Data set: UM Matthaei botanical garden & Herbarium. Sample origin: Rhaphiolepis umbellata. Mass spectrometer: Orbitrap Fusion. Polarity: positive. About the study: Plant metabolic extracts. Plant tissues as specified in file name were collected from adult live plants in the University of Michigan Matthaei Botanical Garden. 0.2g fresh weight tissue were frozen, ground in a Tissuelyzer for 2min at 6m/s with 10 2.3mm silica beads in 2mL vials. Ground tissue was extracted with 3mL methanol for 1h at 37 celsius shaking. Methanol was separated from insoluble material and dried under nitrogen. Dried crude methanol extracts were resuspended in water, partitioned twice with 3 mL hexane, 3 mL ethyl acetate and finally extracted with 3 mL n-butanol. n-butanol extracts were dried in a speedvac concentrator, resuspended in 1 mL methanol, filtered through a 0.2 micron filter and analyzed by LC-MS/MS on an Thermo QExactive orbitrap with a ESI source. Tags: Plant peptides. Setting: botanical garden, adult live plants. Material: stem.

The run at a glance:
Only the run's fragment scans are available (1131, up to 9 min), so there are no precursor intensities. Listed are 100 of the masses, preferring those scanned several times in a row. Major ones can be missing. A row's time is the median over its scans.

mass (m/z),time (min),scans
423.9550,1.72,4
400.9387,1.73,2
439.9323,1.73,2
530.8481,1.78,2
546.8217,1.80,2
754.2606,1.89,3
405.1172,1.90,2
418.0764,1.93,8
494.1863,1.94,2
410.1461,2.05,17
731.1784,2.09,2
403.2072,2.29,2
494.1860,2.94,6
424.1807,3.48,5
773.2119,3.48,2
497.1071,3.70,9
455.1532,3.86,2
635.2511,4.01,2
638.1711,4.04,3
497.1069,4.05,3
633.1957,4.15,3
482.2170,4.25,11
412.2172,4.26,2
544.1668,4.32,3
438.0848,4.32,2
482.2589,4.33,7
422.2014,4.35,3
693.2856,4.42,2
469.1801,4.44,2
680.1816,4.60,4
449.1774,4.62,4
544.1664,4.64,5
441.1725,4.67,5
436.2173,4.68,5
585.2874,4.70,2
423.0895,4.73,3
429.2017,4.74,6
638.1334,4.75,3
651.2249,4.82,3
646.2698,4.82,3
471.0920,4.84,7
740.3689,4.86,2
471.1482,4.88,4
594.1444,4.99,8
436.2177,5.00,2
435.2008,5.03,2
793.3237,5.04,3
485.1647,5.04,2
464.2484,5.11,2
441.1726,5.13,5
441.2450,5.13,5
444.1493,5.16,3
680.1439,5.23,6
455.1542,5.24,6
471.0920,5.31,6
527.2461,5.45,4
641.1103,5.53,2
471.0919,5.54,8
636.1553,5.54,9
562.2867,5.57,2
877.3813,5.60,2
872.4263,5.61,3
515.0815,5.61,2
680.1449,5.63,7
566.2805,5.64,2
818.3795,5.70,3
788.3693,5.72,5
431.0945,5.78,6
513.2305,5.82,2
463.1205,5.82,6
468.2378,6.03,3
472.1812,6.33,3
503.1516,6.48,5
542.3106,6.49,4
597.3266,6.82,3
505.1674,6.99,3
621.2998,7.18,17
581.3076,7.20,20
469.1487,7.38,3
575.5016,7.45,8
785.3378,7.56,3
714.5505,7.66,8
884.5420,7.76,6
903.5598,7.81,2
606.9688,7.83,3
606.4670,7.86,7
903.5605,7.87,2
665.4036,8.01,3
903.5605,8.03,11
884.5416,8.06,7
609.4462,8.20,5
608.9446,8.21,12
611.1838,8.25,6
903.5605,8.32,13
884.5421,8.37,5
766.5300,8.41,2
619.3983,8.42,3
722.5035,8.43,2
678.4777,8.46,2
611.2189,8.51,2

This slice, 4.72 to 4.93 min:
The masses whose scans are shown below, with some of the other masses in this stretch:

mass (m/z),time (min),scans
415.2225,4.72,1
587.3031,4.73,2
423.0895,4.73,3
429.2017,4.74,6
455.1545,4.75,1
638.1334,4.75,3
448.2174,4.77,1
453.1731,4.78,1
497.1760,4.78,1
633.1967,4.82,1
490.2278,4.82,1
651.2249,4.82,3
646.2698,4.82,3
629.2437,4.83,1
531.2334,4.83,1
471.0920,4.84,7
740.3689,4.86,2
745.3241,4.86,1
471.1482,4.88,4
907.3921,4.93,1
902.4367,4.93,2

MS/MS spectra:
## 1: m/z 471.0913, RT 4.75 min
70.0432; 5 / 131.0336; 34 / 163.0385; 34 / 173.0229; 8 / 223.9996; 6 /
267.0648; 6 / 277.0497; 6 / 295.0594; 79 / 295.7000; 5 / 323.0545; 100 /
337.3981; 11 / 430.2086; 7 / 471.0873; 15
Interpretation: Ion formula probably C23H19O11+. (p = 0.60).
Peak assignments: m/z 131.0336 C5H7O4+ | m/z 163.0385 C9H7O3+ | m/z 267.0648 C16H11O4+ | m/z 277.0497 C17H9O4+ loss of C6H10O7 | m/z 295.0594 C17H11O5+ loss of C6H8O6 | m/z 323.0545 C18H11O6+ loss of C5H8O5 | m/z 471.0873 precursor

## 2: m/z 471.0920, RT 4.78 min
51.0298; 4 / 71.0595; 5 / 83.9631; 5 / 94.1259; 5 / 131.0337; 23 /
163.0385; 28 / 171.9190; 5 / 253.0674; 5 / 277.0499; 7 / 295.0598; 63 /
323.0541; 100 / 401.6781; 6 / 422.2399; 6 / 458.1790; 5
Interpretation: Ion formula probably C23H19O11+. (p = 0.60).
Peak assignments: m/z 131.0337 C5H7O4+ | m/z 163.0385 C9H7O3+ | m/z 277.0499 C17H9O4+ loss of C6H10O7 | m/z 295.0598 C17H11O5+ loss of C6H8O6 | m/z 323.0541 C18H11O6+ loss of C5H8O5

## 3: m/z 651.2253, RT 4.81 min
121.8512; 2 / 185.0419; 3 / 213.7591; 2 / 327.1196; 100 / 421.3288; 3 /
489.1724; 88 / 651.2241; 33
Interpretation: Ion formula C29H40NaO15+; adduct and structure open. (p = 0.97).
Peak assignments: m/z 327.1196 C17H20NaO5+ | m/z 489.1724 C23H30NaO10+ loss of C6H10O5 | m/z 651.2241 precursor

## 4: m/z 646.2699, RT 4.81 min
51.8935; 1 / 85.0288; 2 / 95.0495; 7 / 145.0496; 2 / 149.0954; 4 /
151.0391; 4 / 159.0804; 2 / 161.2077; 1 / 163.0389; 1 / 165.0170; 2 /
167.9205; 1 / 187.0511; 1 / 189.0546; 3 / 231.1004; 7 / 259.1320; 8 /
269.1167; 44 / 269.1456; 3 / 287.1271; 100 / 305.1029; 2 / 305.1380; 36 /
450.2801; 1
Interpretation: Ion C29H44NO15+, likely [M+NH4]+ of C29H40O15; structure open. (p = 0.98).
Peak assignments: m/z 95.0495 C6H7O+ | m/z 149.0954 C10H13O+ | m/z 231.1004 C14H15O3+ | m/z 259.1320 C16H19O3+ | m/z 269.1167 C17H17O3+ | m/z 287.1271 C17H19O4+ | m/z 305.1380 C17H21O5+

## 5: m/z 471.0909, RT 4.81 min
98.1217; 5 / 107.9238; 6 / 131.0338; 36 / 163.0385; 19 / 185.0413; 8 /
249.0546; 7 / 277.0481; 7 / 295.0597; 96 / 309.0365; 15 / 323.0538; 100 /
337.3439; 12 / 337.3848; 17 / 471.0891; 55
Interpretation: Ion formula probably C23H19O11+. (p = 0.60).
Peak assignments: m/z 131.0338 C5H7O4+ | m/z 163.0385 C9H7O3+ | m/z 249.0546 C16H9O3+ | m/z 295.0597 C17H11O5+ loss of C6H8O6 | m/z 323.0538 C18H11O6+ loss of C5H8O5 | m/z 471.0891 precursor

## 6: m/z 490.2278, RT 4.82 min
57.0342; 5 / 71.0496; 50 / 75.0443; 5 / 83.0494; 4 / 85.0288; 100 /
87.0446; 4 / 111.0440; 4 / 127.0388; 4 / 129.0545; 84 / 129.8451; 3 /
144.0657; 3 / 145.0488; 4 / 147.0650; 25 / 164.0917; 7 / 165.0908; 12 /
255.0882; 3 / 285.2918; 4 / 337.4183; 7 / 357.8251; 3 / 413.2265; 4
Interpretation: Tentatively Eugenol rutinoside, C=CCc1ccc(OC2OC(COC3OC(C)C(O)C(O)C3O)C(O)C(O)C2O)c(OC)c1 or a related isomer (C22H32O11, [M+NH4]+). (p = 0.52).
Candidates for C22H32O11 [M+NH4]+, with the chance of each: Eugenol rutinoside, C=CCc1ccc(OC2OC(COC3OC(C)C(O)C(O)C3O)C(O)C(O)C2O)c(OC)c1 (0.35) | none of these (0.65)
Peak assignments: m/z 57.0342 C3H5O+ | m/z 71.0496 C4H7O+ | m/z 75.0443 C3H7O2+ | m/z 85.0288 C4H5O2+ | m/z 111.0440 C6H7O2+ | m/z 127.0388 C6H7O3+ | m/z 129.0545 C6H9O3+ | m/z 147.0650 C6H11O4+ | m/z 164.0917 C6H14NO4+ | m/z 165.0908 C10H13O2+

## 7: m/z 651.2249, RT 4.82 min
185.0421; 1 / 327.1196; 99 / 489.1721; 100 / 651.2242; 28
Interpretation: Appears at about the same time as scan 4, and together they fit one molecule, C29H40O15, as [M+NH4]+ there and [M+Na]+ here. That would make the ion C29H40NaO15+.
Peak assignments: m/z 327.1196 C17H20NaO5+ | m/z 489.1721 C23H30NaO10+ loss of C6H10O5 | m/z 651.2242 precursor

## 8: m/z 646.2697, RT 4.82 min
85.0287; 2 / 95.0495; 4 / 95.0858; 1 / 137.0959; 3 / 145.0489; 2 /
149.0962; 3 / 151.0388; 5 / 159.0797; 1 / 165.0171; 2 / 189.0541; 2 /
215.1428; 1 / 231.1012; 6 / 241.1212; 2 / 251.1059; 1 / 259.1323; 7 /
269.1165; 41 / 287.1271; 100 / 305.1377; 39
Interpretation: Ion C29H44NO15+, likely [M+NH4]+ of C29H40O15; structure open. (p = 0.98).
Peak assignments: m/z 95.0495 C6H7O+ | m/z 151.0388 C8H7O3+ | m/z 231.1012 C14H15O3+ | m/z 259.1323 C16H19O3+ | m/z 269.1165 C17H17O3+ | m/z 287.1271 C17H19O4+ | m/z 305.1377 C17H21O5+

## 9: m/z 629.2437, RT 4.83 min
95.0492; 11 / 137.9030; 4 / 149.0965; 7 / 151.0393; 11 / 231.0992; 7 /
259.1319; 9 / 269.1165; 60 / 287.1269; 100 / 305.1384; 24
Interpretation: Elutes with scan 4, and together they fit one molecule, C29H40O15, as [M+NH4]+ there and [M+H]+ here. That would make the ion C29H41O15+.
Peak assignments: m/z 95.0492 C6H7O+ | m/z 149.0965 C10H13O+ | m/z 151.0393 C8H7O3+ | m/z 259.1319 C16H19O3+ | m/z 269.1165 C17H17O3+ | m/z 287.1269 C17H19O4+ | m/z 305.1384 C17H21O5+

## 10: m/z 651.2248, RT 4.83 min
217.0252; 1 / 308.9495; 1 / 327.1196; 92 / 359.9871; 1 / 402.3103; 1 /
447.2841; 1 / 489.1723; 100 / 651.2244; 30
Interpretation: Appears at about the same time as scan 4, and together they fit one molecule, C29H40O15, as [M+NH4]+ there and [M+Na]+ here. The ion is then C29H40NaO15+.
Peak assignments: m/z 327.1196 C17H20NaO5+ | m/z 489.1723 C23H30NaO10+ loss of C6H10O5 | m/z 651.2244 precursor

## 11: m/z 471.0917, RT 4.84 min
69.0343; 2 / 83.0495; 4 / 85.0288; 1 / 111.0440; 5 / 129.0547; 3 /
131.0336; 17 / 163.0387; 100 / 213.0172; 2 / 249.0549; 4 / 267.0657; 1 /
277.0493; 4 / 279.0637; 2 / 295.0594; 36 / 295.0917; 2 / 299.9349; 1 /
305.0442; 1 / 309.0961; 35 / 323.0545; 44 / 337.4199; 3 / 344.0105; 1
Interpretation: Ion formula probably C23H19O11+. This scan alone may not settle the call. (p = 0.81).
Peak assignments: m/z 83.0495 C5H7O+ | m/z 111.0440 C6H7O2+ | m/z 131.0336 C5H7O4+ | m/z 163.0387 C9H7O3+ | m/z 295.0594 C17H11O5+ loss of C6H8O6 | m/z 323.0545 C18H11O6+ loss of C5H8O5

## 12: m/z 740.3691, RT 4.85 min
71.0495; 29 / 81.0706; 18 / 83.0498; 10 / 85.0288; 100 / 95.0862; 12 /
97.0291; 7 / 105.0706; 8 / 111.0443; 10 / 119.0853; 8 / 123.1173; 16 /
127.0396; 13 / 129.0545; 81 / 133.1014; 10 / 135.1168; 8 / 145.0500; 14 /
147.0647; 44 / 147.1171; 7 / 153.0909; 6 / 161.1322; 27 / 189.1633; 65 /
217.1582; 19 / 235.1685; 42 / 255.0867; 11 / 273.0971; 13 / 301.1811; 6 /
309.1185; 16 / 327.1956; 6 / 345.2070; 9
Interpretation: Ion formula probably C33H58NO17+. (p = 0.51).
Peak assignments: m/z 71.0495 C4H7O+ | m/z 81.0706 C6H9+ | m/z 83.0498 C5H7O+ | m/z 85.0288 C4H5O2+ | m/z 95.0862 C7H11+ | m/z 97.0291 C5H5O2+ | m/z 105.0706 C8H9+ | m/z 111.0443 C6H7O2+ | m/z 119.0853 C9H11+ | m/z 123.1173 C9H15+ | m/z 127.0396 C6H7O3+ | m/z 129.0545 C6H9O3+ | m/z 133.1014 C10H13+ | m/z 135.1168 C10H15+ | m/z 145.0500 C6H9O4+ | m/z 147.0647 C6H11O4+ | m/z 147.1171 C11H15+ | m/z 153.0909 C9H13O2+ | m/z 161.1322 C12H17+ | m/z 189.1633 C14H21+ | m/z 217.1582 C15H21O+ | m/z 235.1685 C15H23O2+ | m/z 255.0867 C12H15O6+ | m/z 273.0971 C12H17O7+ | m/z 309.1185 C12H21O9+ | m/z 327.1956 C21H27O3+

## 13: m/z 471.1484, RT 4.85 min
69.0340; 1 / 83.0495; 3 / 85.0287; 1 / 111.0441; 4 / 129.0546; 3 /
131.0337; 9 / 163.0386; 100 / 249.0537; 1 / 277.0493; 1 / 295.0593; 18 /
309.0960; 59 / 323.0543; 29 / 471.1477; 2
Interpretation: Ion formula probably C21H27O12+. (p = 0.51).
Peak assignments: m/z 111.0441 C6H7O2+ | m/z 131.0337 C5H7O4+ | m/z 163.0386 C9H7O3+ | m/z 309.0960 C15H17O7+ loss of C6H10O5 | m/z 323.0543 C18H11O6+ | m/z 471.1477 precursor

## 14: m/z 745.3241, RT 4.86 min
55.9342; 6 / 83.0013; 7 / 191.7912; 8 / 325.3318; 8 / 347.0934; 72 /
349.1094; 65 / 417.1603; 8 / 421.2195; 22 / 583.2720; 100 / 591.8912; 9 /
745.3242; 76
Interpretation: Ion formula probably C33H54NaO17+. (p = 0.54).
Peak assignments: m/z 347.0934 C12H20NaO10+ | m/z 349.1094 C12H22NaO10+ | m/z 417.1603 C15H29O13+ | m/z 421.2195 C21H34NaO7+ | m/z 583.2720 C27H44NaO12+ loss of C6H10O5 | m/z 745.3242 precursor

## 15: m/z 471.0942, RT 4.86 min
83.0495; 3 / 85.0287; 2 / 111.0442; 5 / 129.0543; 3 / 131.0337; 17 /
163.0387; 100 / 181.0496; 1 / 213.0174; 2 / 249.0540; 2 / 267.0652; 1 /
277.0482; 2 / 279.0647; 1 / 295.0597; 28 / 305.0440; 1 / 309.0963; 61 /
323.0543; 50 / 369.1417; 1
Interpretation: Candidate ion formulas, none certain: C20H23O11S+, score 0.59. The first would be C20H22O11S as [M+H]+. Under C20H23O11S+: assigned ions: 323.0543 C18H11O6+, 309.0963 C15H17O7+, 295.0597 C17H11O5+, 163.0387 C9H7O3+, 131.0337 C5H7O4+, 111.0442 C6H7O2+. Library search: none.

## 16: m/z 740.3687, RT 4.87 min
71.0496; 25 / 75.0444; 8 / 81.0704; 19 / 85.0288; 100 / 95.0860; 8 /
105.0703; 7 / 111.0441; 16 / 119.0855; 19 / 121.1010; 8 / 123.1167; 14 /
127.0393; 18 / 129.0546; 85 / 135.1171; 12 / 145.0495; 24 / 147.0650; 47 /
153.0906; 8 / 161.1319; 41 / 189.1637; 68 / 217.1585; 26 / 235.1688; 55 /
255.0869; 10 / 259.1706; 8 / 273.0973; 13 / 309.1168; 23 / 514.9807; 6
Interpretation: Ion formula probably C33H58NO17+. (p = 0.51).
Peak assignments: m/z 71.0496 C4H7O+ | m/z 75.0444 C3H7O2+ | m/z 81.0704 C6H9+ | m/z 85.0288 C4H5O2+ | m/z 95.0860 C7H11+ | m/z 105.0703 C8H9+ | m/z 111.0441 C6H7O2+ | m/z 119.0855 C9H11+ | m/z 121.1010 C9H13+ | m/z 123.1167 C9H15+ | m/z 127.0393 C6H7O3+ | m/z 129.0546 C6H9O3+ | m/z 135.1171 C10H15+ | m/z 145.0495 C6H9O4+ | m/z 147.0650 C6H11O4+ | m/z 153.0906 C9H13O2+ | m/z 161.1319 C12H17+ | m/z 189.1637 C14H21+ | m/z 217.1585 C15H21O+ | m/z 235.1688 C15H23O2+ | m/z 255.0869 C12H15O6+ | m/z 273.0973 C12H17O7+ | m/z 309.1168 C12H21O9+

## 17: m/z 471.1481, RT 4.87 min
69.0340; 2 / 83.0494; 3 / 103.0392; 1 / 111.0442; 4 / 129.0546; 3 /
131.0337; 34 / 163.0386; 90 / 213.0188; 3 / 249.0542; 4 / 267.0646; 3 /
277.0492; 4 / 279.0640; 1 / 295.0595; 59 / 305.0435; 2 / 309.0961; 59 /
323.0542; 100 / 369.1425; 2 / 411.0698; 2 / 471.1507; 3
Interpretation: Ion formula probably C21H27O12+. (p = 0.51).
Peak assignments: m/z 131.0337 C5H7O4+ | m/z 163.0386 C9H7O3+ | m/z 249.0542 C16H9O3+ | m/z 309.0961 C15H17O7+ loss of C6H10O5 | m/z 323.0542 C18H11O6+ | m/z 471.1507 precursor

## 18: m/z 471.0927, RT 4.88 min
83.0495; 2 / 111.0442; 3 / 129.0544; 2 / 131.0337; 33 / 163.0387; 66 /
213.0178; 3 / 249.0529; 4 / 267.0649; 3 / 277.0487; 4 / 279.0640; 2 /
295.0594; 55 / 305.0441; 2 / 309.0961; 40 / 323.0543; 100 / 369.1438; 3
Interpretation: Ion formula probably C23H19O11+. This scan alone may not settle the call. (p = 0.75).
Peak assignments: m/z 131.0337 C5H7O4+ | m/z 163.0387 C9H7O3+ | m/z 277.0487 C17H9O4+ loss of C6H10O7 | m/z 295.0594 C17H11O5+ loss of C6H8O6 | m/z 323.0543 C18H11O6+ loss of C5H8O5

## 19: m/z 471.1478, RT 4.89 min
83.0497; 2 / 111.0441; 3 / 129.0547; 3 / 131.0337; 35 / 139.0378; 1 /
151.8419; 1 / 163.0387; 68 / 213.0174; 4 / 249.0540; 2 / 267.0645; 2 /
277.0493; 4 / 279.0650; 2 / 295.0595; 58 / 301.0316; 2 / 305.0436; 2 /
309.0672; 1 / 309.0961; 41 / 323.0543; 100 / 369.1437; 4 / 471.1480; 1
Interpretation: Ion formula probably C21H27O12+. (p = 0.51).
Peak assignments: m/z 131.0337 C5H7O4+ | m/z 163.0387 C9H7O3+ | m/z 309.0961 C15H17O7+ loss of C6H10O5 | m/z 323.0543 C18H11O6+ | m/z 471.1480 precursor

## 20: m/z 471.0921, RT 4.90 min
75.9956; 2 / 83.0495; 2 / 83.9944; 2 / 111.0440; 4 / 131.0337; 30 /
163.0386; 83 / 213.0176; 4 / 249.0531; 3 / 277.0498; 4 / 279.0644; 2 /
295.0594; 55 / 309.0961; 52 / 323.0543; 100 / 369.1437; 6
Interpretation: Ion formula probably C23H19O11+. This scan alone may not settle the call. (p = 0.82).
Peak assignments: m/z 111.0440 C6H7O2+ | m/z 131.0337 C5H7O4+ | m/z 163.0386 C9H7O3+ | m/z 295.0594 C17H11O5+ loss of C6H8O6 | m/z 323.0543 C18H11O6+ loss of C5H8O5

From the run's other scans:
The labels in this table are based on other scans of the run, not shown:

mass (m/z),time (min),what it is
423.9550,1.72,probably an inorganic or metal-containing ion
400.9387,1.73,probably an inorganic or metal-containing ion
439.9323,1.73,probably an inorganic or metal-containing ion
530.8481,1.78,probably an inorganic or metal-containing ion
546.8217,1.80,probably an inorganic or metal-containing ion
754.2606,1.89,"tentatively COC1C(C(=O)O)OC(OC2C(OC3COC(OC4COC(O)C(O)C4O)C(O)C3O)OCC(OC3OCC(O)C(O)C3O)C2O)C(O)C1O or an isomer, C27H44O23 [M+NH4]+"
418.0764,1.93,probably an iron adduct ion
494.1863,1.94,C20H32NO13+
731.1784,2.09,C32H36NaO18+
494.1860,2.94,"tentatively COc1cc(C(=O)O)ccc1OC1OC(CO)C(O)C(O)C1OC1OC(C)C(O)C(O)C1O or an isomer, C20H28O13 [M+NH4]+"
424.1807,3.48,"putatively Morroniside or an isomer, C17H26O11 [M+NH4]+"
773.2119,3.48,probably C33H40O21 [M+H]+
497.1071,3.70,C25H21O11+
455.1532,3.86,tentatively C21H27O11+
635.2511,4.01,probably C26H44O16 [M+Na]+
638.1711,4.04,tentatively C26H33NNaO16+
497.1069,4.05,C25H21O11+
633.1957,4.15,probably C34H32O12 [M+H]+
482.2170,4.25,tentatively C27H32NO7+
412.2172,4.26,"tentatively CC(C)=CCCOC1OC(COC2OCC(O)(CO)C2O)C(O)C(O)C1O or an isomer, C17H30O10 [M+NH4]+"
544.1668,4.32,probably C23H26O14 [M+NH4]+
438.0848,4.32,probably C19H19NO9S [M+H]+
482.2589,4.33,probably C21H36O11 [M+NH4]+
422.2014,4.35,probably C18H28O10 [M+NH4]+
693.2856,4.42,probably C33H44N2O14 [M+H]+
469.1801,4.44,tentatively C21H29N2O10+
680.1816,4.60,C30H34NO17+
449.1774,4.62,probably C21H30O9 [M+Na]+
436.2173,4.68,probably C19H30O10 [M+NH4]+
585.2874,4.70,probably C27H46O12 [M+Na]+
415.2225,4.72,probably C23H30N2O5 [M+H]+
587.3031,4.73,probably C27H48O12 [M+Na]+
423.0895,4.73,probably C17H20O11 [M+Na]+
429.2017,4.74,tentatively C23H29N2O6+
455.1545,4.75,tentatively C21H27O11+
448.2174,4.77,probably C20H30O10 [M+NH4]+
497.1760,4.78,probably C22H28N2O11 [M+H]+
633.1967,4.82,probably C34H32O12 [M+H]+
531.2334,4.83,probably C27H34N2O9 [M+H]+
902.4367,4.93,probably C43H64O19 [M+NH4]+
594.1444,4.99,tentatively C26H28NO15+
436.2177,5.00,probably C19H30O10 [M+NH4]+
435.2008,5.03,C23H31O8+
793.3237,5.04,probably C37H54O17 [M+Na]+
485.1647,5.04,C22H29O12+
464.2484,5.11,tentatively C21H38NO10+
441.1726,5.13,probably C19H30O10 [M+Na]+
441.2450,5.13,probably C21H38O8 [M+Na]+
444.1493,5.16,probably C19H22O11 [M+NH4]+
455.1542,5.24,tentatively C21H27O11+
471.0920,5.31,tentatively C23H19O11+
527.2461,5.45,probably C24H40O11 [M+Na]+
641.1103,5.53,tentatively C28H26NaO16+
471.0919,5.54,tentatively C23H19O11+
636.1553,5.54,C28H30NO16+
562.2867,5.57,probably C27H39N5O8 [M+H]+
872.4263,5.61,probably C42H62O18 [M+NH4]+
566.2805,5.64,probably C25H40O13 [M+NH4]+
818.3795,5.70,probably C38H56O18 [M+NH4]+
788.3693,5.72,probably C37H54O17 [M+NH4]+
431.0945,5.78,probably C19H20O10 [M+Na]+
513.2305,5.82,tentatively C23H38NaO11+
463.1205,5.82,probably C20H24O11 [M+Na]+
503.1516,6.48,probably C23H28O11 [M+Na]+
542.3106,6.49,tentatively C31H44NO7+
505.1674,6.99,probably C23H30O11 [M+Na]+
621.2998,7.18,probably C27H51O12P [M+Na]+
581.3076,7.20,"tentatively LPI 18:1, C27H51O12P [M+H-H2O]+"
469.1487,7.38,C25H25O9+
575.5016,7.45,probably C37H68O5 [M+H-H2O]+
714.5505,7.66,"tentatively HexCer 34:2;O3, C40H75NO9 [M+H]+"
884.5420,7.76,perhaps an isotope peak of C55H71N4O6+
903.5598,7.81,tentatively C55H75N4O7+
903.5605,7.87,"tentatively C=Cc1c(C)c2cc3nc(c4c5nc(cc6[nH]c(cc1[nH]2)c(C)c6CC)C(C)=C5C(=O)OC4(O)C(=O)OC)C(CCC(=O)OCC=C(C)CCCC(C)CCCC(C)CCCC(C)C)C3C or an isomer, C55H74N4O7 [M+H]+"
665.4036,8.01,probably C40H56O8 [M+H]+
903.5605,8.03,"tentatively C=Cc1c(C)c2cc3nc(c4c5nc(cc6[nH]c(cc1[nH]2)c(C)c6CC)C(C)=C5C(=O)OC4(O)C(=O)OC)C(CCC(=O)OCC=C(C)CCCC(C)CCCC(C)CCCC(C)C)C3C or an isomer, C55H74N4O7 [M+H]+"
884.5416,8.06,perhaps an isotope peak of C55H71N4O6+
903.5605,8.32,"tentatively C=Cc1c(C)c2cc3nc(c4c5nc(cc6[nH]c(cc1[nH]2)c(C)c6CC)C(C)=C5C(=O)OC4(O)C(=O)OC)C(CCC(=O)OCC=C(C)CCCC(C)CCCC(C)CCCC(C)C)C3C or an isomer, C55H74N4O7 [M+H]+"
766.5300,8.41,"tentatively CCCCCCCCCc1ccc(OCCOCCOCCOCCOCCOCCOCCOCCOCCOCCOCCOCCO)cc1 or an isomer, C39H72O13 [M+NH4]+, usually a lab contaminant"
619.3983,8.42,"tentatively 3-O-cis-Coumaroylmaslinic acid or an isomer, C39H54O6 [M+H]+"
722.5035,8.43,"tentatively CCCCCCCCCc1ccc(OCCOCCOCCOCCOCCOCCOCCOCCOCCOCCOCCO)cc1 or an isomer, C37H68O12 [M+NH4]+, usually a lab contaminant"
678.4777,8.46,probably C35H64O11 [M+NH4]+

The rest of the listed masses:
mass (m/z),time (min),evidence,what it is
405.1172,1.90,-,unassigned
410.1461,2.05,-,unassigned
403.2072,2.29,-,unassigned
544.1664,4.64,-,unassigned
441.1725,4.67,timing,probably [M+Na]+ of the molecule that gives 436.2173 (C19H30O10)
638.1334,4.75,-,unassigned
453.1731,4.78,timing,probably [M+Na]+ of the molecule that gives 448.2174 (C20H30O10)
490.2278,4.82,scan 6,"tentatively Eugenol rutinoside or an isomer, C22H32O11 [M+NH4]+"
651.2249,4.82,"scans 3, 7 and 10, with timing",probably [M+Na]+ of the molecule that gives 646.2698 (C29H40O15)
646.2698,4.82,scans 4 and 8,probably C29H40O15 [M+NH4]+
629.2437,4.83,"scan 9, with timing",probably [M+H]+ of the molecule that gives 646.2698 (C29H40O15)
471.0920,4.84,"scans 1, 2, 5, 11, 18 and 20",tentatively C23H19O11+
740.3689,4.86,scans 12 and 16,tentatively C33H58NO17+
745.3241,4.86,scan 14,tentatively C33H54NaO17+
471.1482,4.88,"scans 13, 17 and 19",tentatively C21H27O12+
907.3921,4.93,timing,probably [M+Na]+ of the molecule that gives 902.4367 (C43H64O19)
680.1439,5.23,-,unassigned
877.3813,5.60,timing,probably [M+Na]+ of the molecule that gives 872.4263 (C42H62O18)
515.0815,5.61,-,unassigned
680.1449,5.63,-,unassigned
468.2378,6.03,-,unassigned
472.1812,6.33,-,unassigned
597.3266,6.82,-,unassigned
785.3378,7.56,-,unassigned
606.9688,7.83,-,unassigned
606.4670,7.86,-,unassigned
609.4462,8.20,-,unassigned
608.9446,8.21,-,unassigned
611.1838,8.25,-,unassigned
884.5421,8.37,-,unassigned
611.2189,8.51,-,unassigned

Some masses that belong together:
- At 4.68 min, 2 masses probably come from one molecule, C19H30O10: 436.2173 [M+NH4]+ and 441.1725 [M+Na]+.
- At 4.77 min, 2 masses probably come from one molecule, C20H30O10: 448.2174 [M+NH4]+ and 453.1731 [M+Na]+.
- At 4.82 min, 3 masses probably come from one molecule, C29H40O15: 646.2698 [M+NH4]+, 629.2437 [M+H]+ and 651.2249 [M+Na]+.
- At 4.93 min, 2 masses probably come from one molecule, C43H64O19: 902.4367 [M+NH4]+ and 907.3921 [M+Na]+.
- At 5.61 min, 2 masses probably come from one molecule, C42H62O18: 872.4263 [M+NH4]+ and 877.3813 [M+Na]+.